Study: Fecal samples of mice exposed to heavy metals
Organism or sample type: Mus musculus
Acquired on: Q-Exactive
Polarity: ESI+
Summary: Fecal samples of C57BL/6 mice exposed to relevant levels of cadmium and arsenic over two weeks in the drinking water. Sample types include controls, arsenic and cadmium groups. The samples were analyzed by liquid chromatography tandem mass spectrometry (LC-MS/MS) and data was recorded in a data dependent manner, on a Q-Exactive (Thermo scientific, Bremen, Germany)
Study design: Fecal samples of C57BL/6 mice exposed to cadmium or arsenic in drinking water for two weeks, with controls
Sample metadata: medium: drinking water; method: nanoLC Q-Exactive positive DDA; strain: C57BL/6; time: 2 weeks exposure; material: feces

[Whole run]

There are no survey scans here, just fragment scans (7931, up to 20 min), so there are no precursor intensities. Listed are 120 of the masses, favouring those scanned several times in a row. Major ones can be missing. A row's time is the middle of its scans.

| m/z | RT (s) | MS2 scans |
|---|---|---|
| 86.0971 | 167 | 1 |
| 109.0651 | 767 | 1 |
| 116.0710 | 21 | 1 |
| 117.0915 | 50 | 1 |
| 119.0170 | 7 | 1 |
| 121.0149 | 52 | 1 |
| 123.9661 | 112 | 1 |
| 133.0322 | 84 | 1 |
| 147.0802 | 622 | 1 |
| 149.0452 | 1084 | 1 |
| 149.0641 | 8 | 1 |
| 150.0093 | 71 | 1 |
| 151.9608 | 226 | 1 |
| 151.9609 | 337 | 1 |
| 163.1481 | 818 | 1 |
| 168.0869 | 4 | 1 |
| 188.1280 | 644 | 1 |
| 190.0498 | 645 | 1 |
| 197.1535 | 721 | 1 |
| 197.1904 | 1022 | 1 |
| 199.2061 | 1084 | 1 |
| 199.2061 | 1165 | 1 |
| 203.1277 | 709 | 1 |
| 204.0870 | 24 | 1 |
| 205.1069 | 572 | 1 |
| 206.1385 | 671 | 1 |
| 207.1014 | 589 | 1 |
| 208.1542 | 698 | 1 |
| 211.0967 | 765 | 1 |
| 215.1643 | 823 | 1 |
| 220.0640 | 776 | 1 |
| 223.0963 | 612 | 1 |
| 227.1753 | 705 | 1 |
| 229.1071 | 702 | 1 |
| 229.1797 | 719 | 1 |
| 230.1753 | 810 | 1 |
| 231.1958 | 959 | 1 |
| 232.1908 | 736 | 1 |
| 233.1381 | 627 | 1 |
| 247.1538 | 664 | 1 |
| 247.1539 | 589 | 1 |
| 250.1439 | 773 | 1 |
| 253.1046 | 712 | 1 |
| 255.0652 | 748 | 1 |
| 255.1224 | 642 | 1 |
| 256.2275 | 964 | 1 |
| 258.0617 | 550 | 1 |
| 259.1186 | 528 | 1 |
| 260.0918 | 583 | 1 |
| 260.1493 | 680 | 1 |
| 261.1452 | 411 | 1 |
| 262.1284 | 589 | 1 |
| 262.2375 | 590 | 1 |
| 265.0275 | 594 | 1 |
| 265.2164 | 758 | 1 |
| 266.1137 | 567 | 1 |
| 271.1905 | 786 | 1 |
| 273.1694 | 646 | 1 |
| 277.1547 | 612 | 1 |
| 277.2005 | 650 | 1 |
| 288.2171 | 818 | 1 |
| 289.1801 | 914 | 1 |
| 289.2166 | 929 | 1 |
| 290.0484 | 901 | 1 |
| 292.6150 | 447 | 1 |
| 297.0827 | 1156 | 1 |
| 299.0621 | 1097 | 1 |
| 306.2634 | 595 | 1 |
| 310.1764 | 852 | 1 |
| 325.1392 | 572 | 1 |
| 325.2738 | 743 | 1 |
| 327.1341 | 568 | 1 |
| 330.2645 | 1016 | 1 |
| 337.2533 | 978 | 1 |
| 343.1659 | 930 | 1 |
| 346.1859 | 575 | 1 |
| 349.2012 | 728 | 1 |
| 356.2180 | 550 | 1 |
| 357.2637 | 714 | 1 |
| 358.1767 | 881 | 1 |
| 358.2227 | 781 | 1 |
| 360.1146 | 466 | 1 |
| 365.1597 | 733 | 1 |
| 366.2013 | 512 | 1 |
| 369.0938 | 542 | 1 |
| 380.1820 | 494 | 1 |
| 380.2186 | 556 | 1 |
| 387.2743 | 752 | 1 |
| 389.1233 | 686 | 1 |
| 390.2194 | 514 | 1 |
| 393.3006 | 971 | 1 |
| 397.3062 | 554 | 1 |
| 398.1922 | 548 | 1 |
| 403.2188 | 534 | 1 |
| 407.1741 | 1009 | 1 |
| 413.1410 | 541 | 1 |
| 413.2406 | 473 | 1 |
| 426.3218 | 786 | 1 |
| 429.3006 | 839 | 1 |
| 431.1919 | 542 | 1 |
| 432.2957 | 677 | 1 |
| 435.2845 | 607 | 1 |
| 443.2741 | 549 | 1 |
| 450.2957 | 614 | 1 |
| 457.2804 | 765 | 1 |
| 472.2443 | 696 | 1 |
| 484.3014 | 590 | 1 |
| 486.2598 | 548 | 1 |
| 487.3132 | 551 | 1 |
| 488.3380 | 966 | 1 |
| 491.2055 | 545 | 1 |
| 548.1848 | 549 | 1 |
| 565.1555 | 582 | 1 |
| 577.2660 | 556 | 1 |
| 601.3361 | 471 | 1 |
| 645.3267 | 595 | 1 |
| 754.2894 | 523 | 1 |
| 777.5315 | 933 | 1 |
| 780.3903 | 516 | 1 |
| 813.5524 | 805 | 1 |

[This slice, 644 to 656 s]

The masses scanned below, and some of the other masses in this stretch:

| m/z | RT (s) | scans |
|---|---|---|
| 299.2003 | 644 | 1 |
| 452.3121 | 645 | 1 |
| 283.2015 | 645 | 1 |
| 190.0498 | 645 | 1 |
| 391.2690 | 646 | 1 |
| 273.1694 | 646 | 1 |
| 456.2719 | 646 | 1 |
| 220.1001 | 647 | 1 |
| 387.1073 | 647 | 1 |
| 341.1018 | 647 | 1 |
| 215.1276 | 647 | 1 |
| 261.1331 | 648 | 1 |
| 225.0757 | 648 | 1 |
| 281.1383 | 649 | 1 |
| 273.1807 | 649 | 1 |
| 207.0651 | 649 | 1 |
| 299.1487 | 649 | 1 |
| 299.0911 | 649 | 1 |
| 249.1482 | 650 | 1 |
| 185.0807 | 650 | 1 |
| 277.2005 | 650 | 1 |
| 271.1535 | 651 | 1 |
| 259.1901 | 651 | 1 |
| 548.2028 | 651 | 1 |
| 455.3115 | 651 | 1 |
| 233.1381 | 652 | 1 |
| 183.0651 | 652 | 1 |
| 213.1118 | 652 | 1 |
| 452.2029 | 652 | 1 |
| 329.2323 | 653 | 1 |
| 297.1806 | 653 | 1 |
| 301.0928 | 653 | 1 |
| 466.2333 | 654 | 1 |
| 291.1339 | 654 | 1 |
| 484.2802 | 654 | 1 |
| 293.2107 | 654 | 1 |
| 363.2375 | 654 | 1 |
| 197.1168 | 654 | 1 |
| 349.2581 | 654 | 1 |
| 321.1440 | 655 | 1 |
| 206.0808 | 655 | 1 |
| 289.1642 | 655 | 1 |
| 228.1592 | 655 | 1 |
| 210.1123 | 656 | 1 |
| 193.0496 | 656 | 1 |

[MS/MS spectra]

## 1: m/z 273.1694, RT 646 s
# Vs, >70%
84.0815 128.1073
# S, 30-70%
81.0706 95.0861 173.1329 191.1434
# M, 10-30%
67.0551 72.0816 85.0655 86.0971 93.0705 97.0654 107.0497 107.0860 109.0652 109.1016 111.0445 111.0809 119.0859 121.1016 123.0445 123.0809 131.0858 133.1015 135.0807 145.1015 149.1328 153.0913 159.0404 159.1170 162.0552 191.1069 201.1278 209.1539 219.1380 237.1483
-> Neutral losses: 2 H2O to 237.1483, 3 H2O to 219.1380, CH2O2 + H2O to 209.1539. Fragments with one fitting formula: 173.1329 C13H17+, 149.1328 C11H17+, 145.1015 C11H13+, 133.1015 C10H13+, 131.0858 C10H11+, 121.1016 C9H13+, 119.0859 C9H11+, 109.1016 C8H13+, 107.0860 C8H11+, 97.0654 C6H9O+, 95.0861 C7H11+, 93.0705 C7H9+, 86.0971 C5H12N+, 85.0655 C5H9O+, 84.0815 C5H10N+, 81.0706 C6H9+, 72.0816 C4H10N+, 67.0551 C5H7+. Commonly read as 86.0971 (leucine or isoleucine immonium), 84.0815 (lysine or pipecolate immonium), though other structures fit.

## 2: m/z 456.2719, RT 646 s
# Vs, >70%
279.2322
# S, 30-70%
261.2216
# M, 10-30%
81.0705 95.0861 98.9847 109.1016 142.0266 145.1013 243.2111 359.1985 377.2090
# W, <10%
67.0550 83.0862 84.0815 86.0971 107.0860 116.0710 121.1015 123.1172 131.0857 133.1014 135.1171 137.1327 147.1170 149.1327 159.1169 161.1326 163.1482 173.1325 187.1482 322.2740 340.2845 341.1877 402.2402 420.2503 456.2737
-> Tentative composition C22H38N3O7+. This ion alone may not settle the call.
Fragment ions: m/z 456.2737 C22H38N3O7+ (precursor); m/z 420.2503 C22H34N3O5+ (loss of 2 H2O); m/z 402.2402 C22H32N3O4+ (loss of 3 H2O); m/z 377.2090 C20H29N2O5+; m/z 359.1985 C20H27N2O4+; m/z 341.1877 C20H25N2O3+; m/z 322.2740 C20H36NO2+ (loss of C2H2N2O5); m/z 279.2322 C18H31O2+ (loss of C4H7N3O5); m/z 261.2216 C18H29O+ (loss of C4H9N3O6); m/z 243.2111 C18H27+; m/z 161.1326 C12H17+; m/z 159.1169 C12H15+; m/z 149.1327 C11H17+; m/z 147.1170 C11H15+; m/z 145.1013 C11H13+; m/z 142.0266 C6H6O4+•; m/z 137.1327 C10H17+; m/z 135.1171 C10H15+; m/z 133.1014 C10H13+; m/z 123.1172 C9H15+; m/z 121.1015 C9H13+; m/z 109.1016 C8H13+; m/z 107.0860 C8H11+; m/z 95.0861 C7H11+; m/z 86.0971 C5H12N+; m/z 81.0705 C6H9+; m/z 67.0550 C5H7+

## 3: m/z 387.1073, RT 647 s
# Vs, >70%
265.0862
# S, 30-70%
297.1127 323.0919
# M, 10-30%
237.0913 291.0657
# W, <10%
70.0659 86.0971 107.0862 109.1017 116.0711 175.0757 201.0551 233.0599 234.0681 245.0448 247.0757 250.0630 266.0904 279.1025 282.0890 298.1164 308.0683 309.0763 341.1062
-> Ion C20H19O8+, likely [M+H]+ of C20H18O8; structure open.
Fragment ions: m/z 323.0919 C19H15O5+ (loss of CH2O2 + H2O); m/z 297.1127 C18H17O4+ (loss of C2H2O4); m/z 291.0657 C18H11O4+; m/z 265.0862 C17H13O3+ (loss of C3H6O5); m/z 247.0757 C17H11O2+ (loss of C3H8O6); m/z 237.0913 C16H13O2+ (loss of C4H6O6); m/z 233.0599 C16H9O2+ (loss of C4H10O6); m/z 175.0757 C11H11O2+
Ranked candidates for C20H18O8 [M+H]+: COc1cc(C=C2C(=O)OC(c3ccc(O)c(OC)c3)C2C(=O)O)ccc1O (8%); COc1cc(C=C(C(=O)O)C(=Cc2ccc(O)c(OC)c2)C(=O)O)ccc1O (6%); DCA-CC, COc1cc(C2Oc3c(OC)cc(C=CC(=O)O)cc3C2C(=O)O)ccc1O (5%); COc1cc(C=C(C(=O)O)c2c(C=CC(=O)O)ccc(OC)c2O)ccc1O (3%); none of these (78%)

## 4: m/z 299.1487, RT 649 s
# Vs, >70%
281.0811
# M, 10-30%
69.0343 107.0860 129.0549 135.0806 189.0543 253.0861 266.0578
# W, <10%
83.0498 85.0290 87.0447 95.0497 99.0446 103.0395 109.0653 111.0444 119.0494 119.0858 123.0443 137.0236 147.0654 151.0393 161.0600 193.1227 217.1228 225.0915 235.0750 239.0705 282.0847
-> Tentative composition C15H23O6+. This scan alone may not settle the call.

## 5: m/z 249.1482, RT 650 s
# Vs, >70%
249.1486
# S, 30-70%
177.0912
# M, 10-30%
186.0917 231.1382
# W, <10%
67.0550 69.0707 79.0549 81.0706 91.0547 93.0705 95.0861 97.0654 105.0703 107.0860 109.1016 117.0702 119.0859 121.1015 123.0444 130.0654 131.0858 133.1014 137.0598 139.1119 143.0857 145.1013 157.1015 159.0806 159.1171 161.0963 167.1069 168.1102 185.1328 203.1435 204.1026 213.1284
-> Tentative composition C15H21O3+.
Fragment ions: m/z 249.1486 C15H21O3+ (precursor); m/z 231.1382 C15H19O2+ (loss of H2O); m/z 213.1284 C15H17O+ (loss of 2 H2O); m/z 185.1328 C14H17+ (loss of CH2O2 + H2O); m/z 177.0912 C11H13O2+ (loss of C4H8O); m/z 167.1069 C10H15O2+ (loss of C5H6O); m/z 161.0963 C11H13O+ (loss of C4H8O2); m/z 159.1171 C12H15+ (loss of C3H6O3); m/z 159.0806 C11H11O+ (loss of C4H10O2); m/z 157.1015 C12H13+ (loss of C3H8O3); m/z 145.1013 C11H13+ (loss of C4H8O3); m/z 143.0857 C11H11+ (loss of C4H10O3); m/z 139.1119 C9H15O+ (loss of C6H6O2); m/z 133.1014 C10H13+ (loss of C5H8O3); m/z 131.0858 C10H11+ (loss of C5H10O3); m/z 123.0444 C7H7O2+ (loss of C8H14O); m/z 121.1015 C9H13+ (loss of C6H8O3); m/z 119.0859 C9H11+ (loss of C6H10O3); m/z 117.0702 C9H9+ (loss of C6H12O3); m/z 109.1016 C8H13+ (loss of C7H8O3); m/z 107.0860 C8H11+ (loss of C7H10O3); m/z 105.0703 C8H9+ (loss of C7H12O3); m/z 95.0861 C7H11+ (loss of C8H10O3); m/z 93.0705 C7H9+ (loss of C8H12O3); m/z 91.0547 C7H7+ (loss of C8H14O3); m/z 81.0706 C6H9+ (loss of C9H12O3); m/z 79.0549 C6H7+ (loss of C9H14O3); m/z 69.0707 C5H9+ (loss of C10H12O3); m/z 67.0550 C5H7+ (loss of C10H14O3)

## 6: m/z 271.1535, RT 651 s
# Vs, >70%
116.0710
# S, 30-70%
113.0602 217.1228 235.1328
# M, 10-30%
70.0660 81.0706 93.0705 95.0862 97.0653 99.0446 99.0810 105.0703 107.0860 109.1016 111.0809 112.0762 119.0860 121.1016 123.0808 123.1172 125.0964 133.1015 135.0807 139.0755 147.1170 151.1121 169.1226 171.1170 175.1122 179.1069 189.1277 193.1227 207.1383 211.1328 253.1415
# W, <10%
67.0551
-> Neutral losses: 2 H2O to 235.1328, 3 H2O to 217.1228, C2H4O2 to 211.1328, CH2O2 + H2O to 207.1383. Fragments with one fitting formula: 171.1170 C13H15+, 147.1170 C11H15+, 133.1015 C10H13+, 123.1172 C9H15+, 121.1016 C9H13+, 119.0860 C9H11+, 109.1016 C8H13+, 107.0860 C8H11+, 105.0703 C8H9+, 97.0653 C6H9O+, 95.0862 C7H11+, 93.0705 C7H9+, 81.0706 C6H9+, 70.0660 C4H8N+, 67.0551 C5H7+. Commonly read as 70.0660 (proline immonium), though other structures fit.

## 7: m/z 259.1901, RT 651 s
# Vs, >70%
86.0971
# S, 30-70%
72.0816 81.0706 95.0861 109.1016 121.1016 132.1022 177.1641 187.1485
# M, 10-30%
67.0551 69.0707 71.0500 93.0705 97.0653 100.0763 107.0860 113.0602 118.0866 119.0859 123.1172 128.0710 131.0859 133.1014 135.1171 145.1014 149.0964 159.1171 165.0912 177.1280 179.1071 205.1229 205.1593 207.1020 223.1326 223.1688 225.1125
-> Neutral losses: 2 H2O to 223.1688, 3 H2O to 205.1593. Fragments with one fitting formula: 123.1172 C9H15+, 109.1016 C8H13+, 95.0861 C7H11+, 86.0971 C5H12N+, 81.0706 C6H9+, 72.0816 C4H10N+, 71.0500 C4H7O+, 69.0707 C5H9+, 67.0551 C5H7+. Commonly read as 86.0971 (leucine or isoleucine immonium), though other structures fit.

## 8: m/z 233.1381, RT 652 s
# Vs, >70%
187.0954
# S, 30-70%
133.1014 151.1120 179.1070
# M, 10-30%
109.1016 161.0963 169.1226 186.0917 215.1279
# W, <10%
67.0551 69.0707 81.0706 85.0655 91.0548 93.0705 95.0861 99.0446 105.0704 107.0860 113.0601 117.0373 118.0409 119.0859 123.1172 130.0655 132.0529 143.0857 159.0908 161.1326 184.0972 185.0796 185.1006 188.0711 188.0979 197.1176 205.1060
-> Composition C11H21O5+; not identified further.
Fragment ions: m/z 215.1279 C11H19O4+ (loss of H2O); m/z 197.1176 C11H17O3+ (loss of 2 H2O); m/z 179.1070 C11H15O2+ (loss of 3 H2O); m/z 169.1226 C10H17O2+ (loss of CH2O2 + H2O); m/z 161.0963 C11H13O+; m/z 151.1120 C10H15O+; m/z 133.1014 C10H13+; m/z 123.1172 C9H15+ (loss of C2H6O5); m/z 109.1016 C8H13+ (loss of C3H8O5); m/z 107.0860 C8H11+; m/z 105.0704 C8H9+; m/z 93.0705 C7H9+; m/z 91.0548 C7H7+; m/z 81.0706 C6H9+ (loss of C5H12O5); m/z 67.0551 C5H7+ (loss of C6H14O5)

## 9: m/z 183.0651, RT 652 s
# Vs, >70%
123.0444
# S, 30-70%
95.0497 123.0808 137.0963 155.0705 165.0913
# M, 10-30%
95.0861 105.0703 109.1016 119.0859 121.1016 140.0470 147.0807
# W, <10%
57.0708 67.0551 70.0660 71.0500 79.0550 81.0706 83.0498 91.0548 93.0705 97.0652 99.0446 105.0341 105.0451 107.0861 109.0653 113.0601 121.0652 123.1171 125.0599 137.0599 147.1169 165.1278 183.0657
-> [M+H]+ of C9H10O4; a weak lead is Syringaldehyde, COc1cc(C=O)cc(OC)c1O or something close to it. Class: Phenols.
Fragment ions: m/z 183.0657 C9H11O4+ (precursor); m/z 155.0705 C8H11O3+ (loss of CO); m/z 140.0470 C7H8O3+•; m/z 137.0599 C8H9O2+ (loss of CH2O2); m/z 125.0599 C7H9O2+ (loss of C2H2O2); m/z 123.0444 C7H7O2+ (loss of C2H4O2); m/z 121.0652 C8H9O+ (loss of CH2O3); m/z 109.0653 C7H9O+ (loss of C2H2O3); m/z 105.0703 C8H9+ (loss of CH2O4); m/z 105.0341 C7H5O+ (loss of C2H6O3); m/z 95.0861 C7H11+ (loss of C2O4); m/z 95.0497 C6H7O+ (loss of C3H4O3); m/z 93.0705 C7H9+ (loss of C2H2O4); m/z 91.0548 C7H7+ (loss of C2H4O4); m/z 83.0498 C5H7O+ (loss of C4H4O3); m/z 81.0706 C6H9+ (loss of C3H2O4); m/z 67.0551 C5H7+ (loss of C4H4O4)
Ranked candidates for C9H10O4 [M+H]+: Syringaldehyde, COc1cc(C=O)cc(OC)c1O (12%); none of these (88%)

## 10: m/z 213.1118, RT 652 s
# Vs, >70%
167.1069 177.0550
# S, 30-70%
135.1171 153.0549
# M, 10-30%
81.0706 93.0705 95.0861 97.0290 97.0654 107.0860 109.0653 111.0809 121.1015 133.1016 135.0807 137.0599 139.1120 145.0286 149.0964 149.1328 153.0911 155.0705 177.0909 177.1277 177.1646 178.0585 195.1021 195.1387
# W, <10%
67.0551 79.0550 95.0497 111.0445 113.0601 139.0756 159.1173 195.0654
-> Ion C11H17O4+, likely [M+H]+ of C11H16O4; structure open.
Fragment ions: m/z 195.1021 C11H15O3+ (loss of H2O); m/z 177.0909 C11H13O2+ (loss of 2 H2O); m/z 167.1069 C10H15O2+ (loss of CH2O2); m/z 155.0705 C8H11O3+ (loss of C3H6O); m/z 153.0911 C9H13O2+ (loss of C2H4O2); m/z 153.0549 C8H9O3+ (loss of C3H8O); m/z 149.0964 C10H13O+ (loss of CH2O2 + H2O); m/z 139.1120 C9H15O+ (loss of C2H2O3); m/z 139.0756 C8H11O2+ (loss of C3H6O2); m/z 137.0599 C8H9O2+ (loss of C3H8O2); m/z 135.1171 C10H15+ (loss of CH2O4); m/z 135.0807 C9H11O+ (loss of C2H6O3); m/z 133.1016 C10H13+ (loss of CH4O4); m/z 121.1015 C9H13+ (loss of C2H4O4); m/z 113.0601 C6H9O2+ (loss of C5H8O2); m/z 111.0809 C7H11O+ (loss of C4H6O3); m/z 111.0445 C6H7O2+ (loss of C5H10O2); m/z 109.0653 C7H9O+ (loss of C4H8O3); m/z 107.0860 C8H11+ (loss of C3H6O4); m/z 97.0654 C6H9O+ (loss of C5H8O3); m/z 97.0290 C5H5O2+ (loss of C6H12O2); m/z 95.0861 C7H11+ (loss of C4H6O4); m/z 95.0497 C6H7O+ (loss of C5H10O3); m/z 93.0705 C7H9+ (loss of C4H8O4); m/z 81.0706 C6H9+ (loss of C5H8O4); m/z 79.0550 C6H7+ (loss of C5H10O4); m/z 67.0551 C5H7+ (loss of C6H10O4)

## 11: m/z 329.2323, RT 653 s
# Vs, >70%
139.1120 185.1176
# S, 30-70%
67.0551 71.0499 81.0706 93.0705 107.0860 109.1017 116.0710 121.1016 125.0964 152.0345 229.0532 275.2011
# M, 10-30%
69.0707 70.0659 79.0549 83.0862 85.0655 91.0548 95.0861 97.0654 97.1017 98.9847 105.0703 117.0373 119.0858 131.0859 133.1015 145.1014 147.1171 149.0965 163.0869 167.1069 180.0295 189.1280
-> Neutral losses: 3 H2O to 275.2011. Fragments with one fitting formula: 121.1016 C9H13+, 119.0858 C9H11+, 116.0710 C5H10NO2+, 109.1017 C8H13+, 107.0860 C8H11+, 105.0703 C8H9+, 97.1017 C7H13+, 97.0654 C6H9O+, 95.0861 C7H11+, 93.0705 C7H9+, 91.0548 C7H7+, 85.0655 C5H9O+, 83.0862 C6H11+, 81.0706 C6H9+, 79.0549 C6H7+, 71.0499 C4H7O+, 70.0659 C4H8N+, 69.0707 C5H9+, 67.0551 C5H7+. Commonly read as 91.0548 (benzyl or tropylium), 70.0659 (proline immonium), though other structures fit.

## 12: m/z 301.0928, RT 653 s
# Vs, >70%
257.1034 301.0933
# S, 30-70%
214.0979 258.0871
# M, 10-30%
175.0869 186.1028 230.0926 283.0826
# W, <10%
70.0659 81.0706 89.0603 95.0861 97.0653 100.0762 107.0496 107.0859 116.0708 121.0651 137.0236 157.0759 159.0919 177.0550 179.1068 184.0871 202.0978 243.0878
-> [M+H]+ of C14H12N4O4; a weak lead is 2-(7,8-dimethyl-2,4-dioxobenzo[g]pteridin-10-yl)acetic acid, Cc1cc2nc3c(=O)[nH]c(=O)nc-3n(CC(=O)O)c2cc1C or something close to it.
Fragment ions: m/z 301.0933 C14H13N4O4+ (precursor); m/z 283.0826 C14H11N4O3+ (loss of H2O); m/z 258.0871 C13H12N3O3+ (loss of HNCO); m/z 257.1034 C13H13N4O2+ (loss of CO2); m/z 243.0878 C12H11N4O2+ (loss of C2H2O2); m/z 230.0926 C12H12N3O2+ (loss of C2HNO2); m/z 214.0979 C12H12N3O+ (loss of C2HNO3); m/z 202.0978 C11H12N3O+ (loss of C3HNO3); m/z 186.1028 C11H12N3+ (loss of C3HNO4); m/z 184.0871 C11H10N3+ (loss of C3H3NO4); m/z 175.0869 C10H11N2O+ (loss of C4H2N2O3); m/z 159.0919 C10H11N2+ (loss of C4H2N2O4); m/z 70.0659 C4H8N+
Ranked candidates for C14H12N4O4 [M+H]+: 2-(7,8-dimethyl-2,4-dioxobenzo[g]pteridin-10-yl)acetic acid, Cc1cc2nc3c(=O)[nH]c(=O)nc-3n(CC(=O)O)c2cc1C (33%); none of these (67%)

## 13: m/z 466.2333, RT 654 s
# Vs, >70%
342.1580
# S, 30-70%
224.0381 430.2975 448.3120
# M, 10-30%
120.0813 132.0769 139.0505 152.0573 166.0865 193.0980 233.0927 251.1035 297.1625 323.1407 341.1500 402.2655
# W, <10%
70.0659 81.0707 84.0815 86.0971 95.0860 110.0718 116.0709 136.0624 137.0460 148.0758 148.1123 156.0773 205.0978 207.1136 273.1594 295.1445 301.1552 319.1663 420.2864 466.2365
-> Fragments with one fitting formula: 148.1123 C10H14N+, 139.0505 C6H7N2O2+, 120.0813 C8H10N+, 116.0709 C5H10NO2+, 86.0971 C5H12N+, 84.0815 C5H10N+, 70.0659 C4H8N+. Commonly read as 120.0813 (phenylalanine immonium), though other structures fit.

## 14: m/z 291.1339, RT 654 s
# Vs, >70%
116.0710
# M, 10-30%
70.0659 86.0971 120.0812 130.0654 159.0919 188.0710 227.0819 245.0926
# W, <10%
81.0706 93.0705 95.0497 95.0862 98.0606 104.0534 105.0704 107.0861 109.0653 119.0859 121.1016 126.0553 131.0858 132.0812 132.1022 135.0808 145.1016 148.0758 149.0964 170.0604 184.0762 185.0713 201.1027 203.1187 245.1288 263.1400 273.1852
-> Ion C15H19N2O4+, likely [M+H]+ of C15H18N2O4; structure open. This scan alone may not settle the call.
Fragment ions: m/z 245.0926 C13H13N2O3+ (loss of C2H6O); m/z 227.0819 C13H11N2O2+; m/z 203.1187 C12H15N2O+ (loss of C3H4O3); m/z 201.1027 C12H13N2O+ (loss of C3H6O3); m/z 188.0710 C11H10NO2+ (loss of C4H9NO2); m/z 185.0713 C11H9N2O+ (loss of C4H10O3); m/z 184.0762 C12H10NO+ (loss of C3H9NO3); m/z 170.0604 C11H8NO+ (loss of C4H11NO3); m/z 159.0919 C10H11N2+ (loss of C5H8O4); m/z 148.0758 C9H10NO+ (loss of C6H9NO3); m/z 132.1022 C6H14NO2+ (loss of C9H5NO2); m/z 131.0858 C10H11+ (loss of C5H8N2O4); m/z 130.0654 C9H8N+ (loss of C6H11NO4); m/z 121.1016 C9H13+ (loss of C6H6N2O4); m/z 120.0812 C8H10N+ (loss of C7H9NO4); m/z 116.0710 C5H10NO2+ (loss of C10H9NO2); m/z 109.0653 C7H9O+ (loss of C8H10N2O3); m/z 107.0861 C8H11+ (loss of C7H8N2O4); m/z 98.0606 C5H8NO+ (loss of C10H11NO3); m/z 95.0862 C7H11+ (loss of C8H8N2O4); m/z 93.0705 C7H9+ (loss of C8H10N2O4); m/z 86.0971 C5H12N+; m/z 81.0706 C6H9+; m/z 70.0659 C4H8N+

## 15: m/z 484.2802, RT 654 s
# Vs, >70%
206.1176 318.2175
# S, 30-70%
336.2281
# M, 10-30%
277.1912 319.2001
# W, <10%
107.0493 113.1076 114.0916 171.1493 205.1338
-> [M+H]+ of C27H37N3O5; best candidate, uncertain: CC(=O)NCCCCN(CCCNC(=O)CCc1ccc(O)cc1)C(=O)CCc1ccc(O)cc1. Class: Phenols.
Fragment ions: m/z 336.2281 C18H30N3O3+ (loss of C9H8O2); m/z 318.2175 C18H28N3O2+ (loss of C9H10O3); m/z 277.1912 C16H25N2O2+; m/z 206.1176 C12H16NO2+; m/z 205.1338 C12H17N2O+; m/z 171.1493 C9H19N2O+; m/z 114.0916 C6H12NO+; m/z 113.1076 C6H13N2+; m/z 107.0493 C7H7O+
Ranked candidates for C27H37N3O5 [M+H]+: CC(=O)NCCCCN(CCCNC(=O)CCc1ccc(O)cc1)C(=O)CCc1ccc(O)cc1 (52%); none of these (48%)

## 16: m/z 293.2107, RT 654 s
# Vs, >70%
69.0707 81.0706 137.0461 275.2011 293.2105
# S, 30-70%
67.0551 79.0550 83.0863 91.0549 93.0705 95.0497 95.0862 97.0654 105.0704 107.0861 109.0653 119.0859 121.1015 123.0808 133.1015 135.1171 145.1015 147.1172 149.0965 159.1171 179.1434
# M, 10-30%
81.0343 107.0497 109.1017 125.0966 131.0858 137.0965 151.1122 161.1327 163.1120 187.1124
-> Composition C18H29O3+; not identified further.
Fragment ions: m/z 293.2105 C18H29O3+ (precursor); m/z 275.2011 C18H27O2+ (loss of H2O); m/z 179.1434 C12H19O+ (loss of C6H10O2); m/z 163.1120 C11H15O+ (loss of C7H14O2); m/z 161.1327 C12H17+ (loss of C6H12O3); m/z 159.1171 C12H15+ (loss of C6H14O3); m/z 151.1122 C10H15O+ (loss of C8H14O2); m/z 149.0965 C10H13O+ (loss of C8H16O2); m/z 147.1172 C11H15+ (loss of C7H14O3); m/z 145.1015 C11H13+ (loss of C7H16O3); m/z 137.0965 C9H13O+ (loss of C9H16O2); m/z 135.1171 C10H15+ (loss of C8H14O3); m/z 133.1015 C10H13+ (loss of C8H16O3); m/z 131.0858 C10H11+ (loss of C8H18O3); m/z 125.0966 C8H13O+ (loss of C10H16O2); m/z 123.0808 C8H11O+ (loss of C10H18O2); m/z 121.1015 C9H13+ (loss of C9H16O3); m/z 119.0859 C9H11+ (loss of C9H18O3); m/z 109.1017 C8H13+ (loss of C10H16O3); m/z 109.0653 C7H9O+ (loss of C11H20O2); m/z 107.0861 C8H11+ (loss of C10H18O3); m/z 107.0497 C7H7O+ (loss of C11H22O2); m/z 105.0704 C8H9+ (loss of C10H20O3); m/z 97.0654 C6H9O+ (loss of C12H20O2); m/z 95.0862 C7H11+ (loss of C11H18O3); m/z 95.0497 C6H7O+ (loss of C12H22O2); m/z 93.0705 C7H9+; m/z 91.0549 C7H7+; m/z 83.0863 C6H11+; m/z 81.0706 C6H9+; m/z 81.0343 C5H5O+; m/z 79.0550 C6H7+; m/z 69.0707 C5H9+; m/z 67.0551 C5H7+

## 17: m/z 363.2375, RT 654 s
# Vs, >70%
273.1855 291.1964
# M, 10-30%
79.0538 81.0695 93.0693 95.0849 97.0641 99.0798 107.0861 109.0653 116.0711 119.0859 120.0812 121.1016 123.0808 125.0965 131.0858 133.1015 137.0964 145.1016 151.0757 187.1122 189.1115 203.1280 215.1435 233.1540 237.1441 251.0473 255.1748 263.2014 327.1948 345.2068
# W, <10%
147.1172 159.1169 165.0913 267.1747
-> Fragments with one fitting formula: 159.1169 C12H15+, 147.1172 C11H15+, 145.1016 C11H13+, 133.1015 C10H13+, 131.0858 C10H11+, 121.1016 C9H13+, 120.0812 C8H10N+, 119.0859 C9H11+, 116.0711 C5H10NO2+, 107.0861 C8H11+, 81.0695 C6H9+, 79.0538 C6H7+.

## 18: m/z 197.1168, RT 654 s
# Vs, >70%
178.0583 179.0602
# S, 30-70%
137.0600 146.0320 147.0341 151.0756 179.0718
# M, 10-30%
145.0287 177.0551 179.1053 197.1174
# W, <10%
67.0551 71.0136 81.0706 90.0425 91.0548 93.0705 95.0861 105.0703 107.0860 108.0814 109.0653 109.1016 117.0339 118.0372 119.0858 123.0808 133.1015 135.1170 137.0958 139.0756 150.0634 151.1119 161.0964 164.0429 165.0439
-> Tentative composition C11H17O3+. Some main peaks are unassigned, so the spectrum may be mixed.

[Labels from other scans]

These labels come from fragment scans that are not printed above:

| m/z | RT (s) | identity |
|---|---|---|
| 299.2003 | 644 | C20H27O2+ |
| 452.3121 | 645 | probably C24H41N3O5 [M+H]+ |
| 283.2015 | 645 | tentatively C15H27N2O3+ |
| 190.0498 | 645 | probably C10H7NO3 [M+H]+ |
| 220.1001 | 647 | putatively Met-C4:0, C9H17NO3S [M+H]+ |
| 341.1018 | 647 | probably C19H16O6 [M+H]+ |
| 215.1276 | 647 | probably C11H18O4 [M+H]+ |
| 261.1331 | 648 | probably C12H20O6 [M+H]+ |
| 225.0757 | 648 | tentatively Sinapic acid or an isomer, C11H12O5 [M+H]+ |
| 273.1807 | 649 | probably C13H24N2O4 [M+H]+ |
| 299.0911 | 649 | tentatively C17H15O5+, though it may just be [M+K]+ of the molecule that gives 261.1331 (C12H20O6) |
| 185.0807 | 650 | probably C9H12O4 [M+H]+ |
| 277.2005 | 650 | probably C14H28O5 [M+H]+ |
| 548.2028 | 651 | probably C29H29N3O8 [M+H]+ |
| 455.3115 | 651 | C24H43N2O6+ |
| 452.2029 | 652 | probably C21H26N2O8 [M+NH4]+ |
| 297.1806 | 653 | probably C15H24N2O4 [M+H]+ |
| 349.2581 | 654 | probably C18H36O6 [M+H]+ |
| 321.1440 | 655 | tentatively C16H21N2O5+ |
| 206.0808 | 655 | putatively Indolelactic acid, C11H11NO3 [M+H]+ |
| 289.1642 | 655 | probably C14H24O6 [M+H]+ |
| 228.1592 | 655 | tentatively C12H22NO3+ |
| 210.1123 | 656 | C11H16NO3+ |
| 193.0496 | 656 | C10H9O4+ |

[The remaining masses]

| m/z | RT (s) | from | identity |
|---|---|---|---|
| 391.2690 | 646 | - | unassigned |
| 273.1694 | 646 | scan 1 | unassigned |
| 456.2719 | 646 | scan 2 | tentatively C22H38N3O7+ |
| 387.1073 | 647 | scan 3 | probably C20H18O8 [M+H]+ |
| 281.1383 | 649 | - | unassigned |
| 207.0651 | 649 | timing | probably [M+H-H2O]+ of the molecule that gives 225.0757 (tentatively Sinapic acid or an isomer) |
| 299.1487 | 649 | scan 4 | tentatively C15H23O6+ |
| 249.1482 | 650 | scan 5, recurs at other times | tentatively C15H21O3+ (perhaps background, or a peak's tail) |
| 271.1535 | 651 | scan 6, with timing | probably [M+H-H2O]+ of the molecule that gives 289.1642 (C14H24O6) |
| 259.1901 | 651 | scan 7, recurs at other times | unassigned (perhaps background, or a peak's tail) |
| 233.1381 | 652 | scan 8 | C11H21O5+ |
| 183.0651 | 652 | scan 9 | tentatively Syringaldehyde or an isomer, C9H10O4 [M+H]+ |
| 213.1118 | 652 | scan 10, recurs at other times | probably C11H16O4 [M+H]+ (perhaps background, or a peak's tail) |
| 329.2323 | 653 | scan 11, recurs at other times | unassigned (perhaps background, or a peak's tail) |
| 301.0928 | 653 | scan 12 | tentatively 2-(7,8-dimethyl-2,4-dioxobenzo[g]pteridin-10-yl)acetic acid or an isomer, C14H12N4O4 [M+H]+ |
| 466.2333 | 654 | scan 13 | unassigned |
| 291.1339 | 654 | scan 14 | probably C15H18N2O4 [M+H]+ |
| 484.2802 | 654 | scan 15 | tentatively CC(=O)NCCCCN(CCCNC(=O)CCc1ccc(O)cc1)C(=O)CCc1ccc(O)cc1, C27H37N3O5 [M+H]+ |
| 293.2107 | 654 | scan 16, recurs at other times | C18H29O3+ (perhaps background, or a peak's tail) |
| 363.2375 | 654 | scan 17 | unassigned |
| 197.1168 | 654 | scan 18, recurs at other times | tentatively C11H17O3+ (the spectrum may be mixed) (perhaps background, or a peak's tail) |

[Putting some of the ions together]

- At 648 s, 2 masses probably come from one molecule, tentatively Sinapic acid or an isomer (C11H12O5): 225.0757 [M+H]+ and 207.0651 [M+H-H2O]+.
- At 655 s, 2 masses probably come from one molecule, C14H24O6: 289.1642 [M+H]+ and 271.1535 [M+H-H2O]+.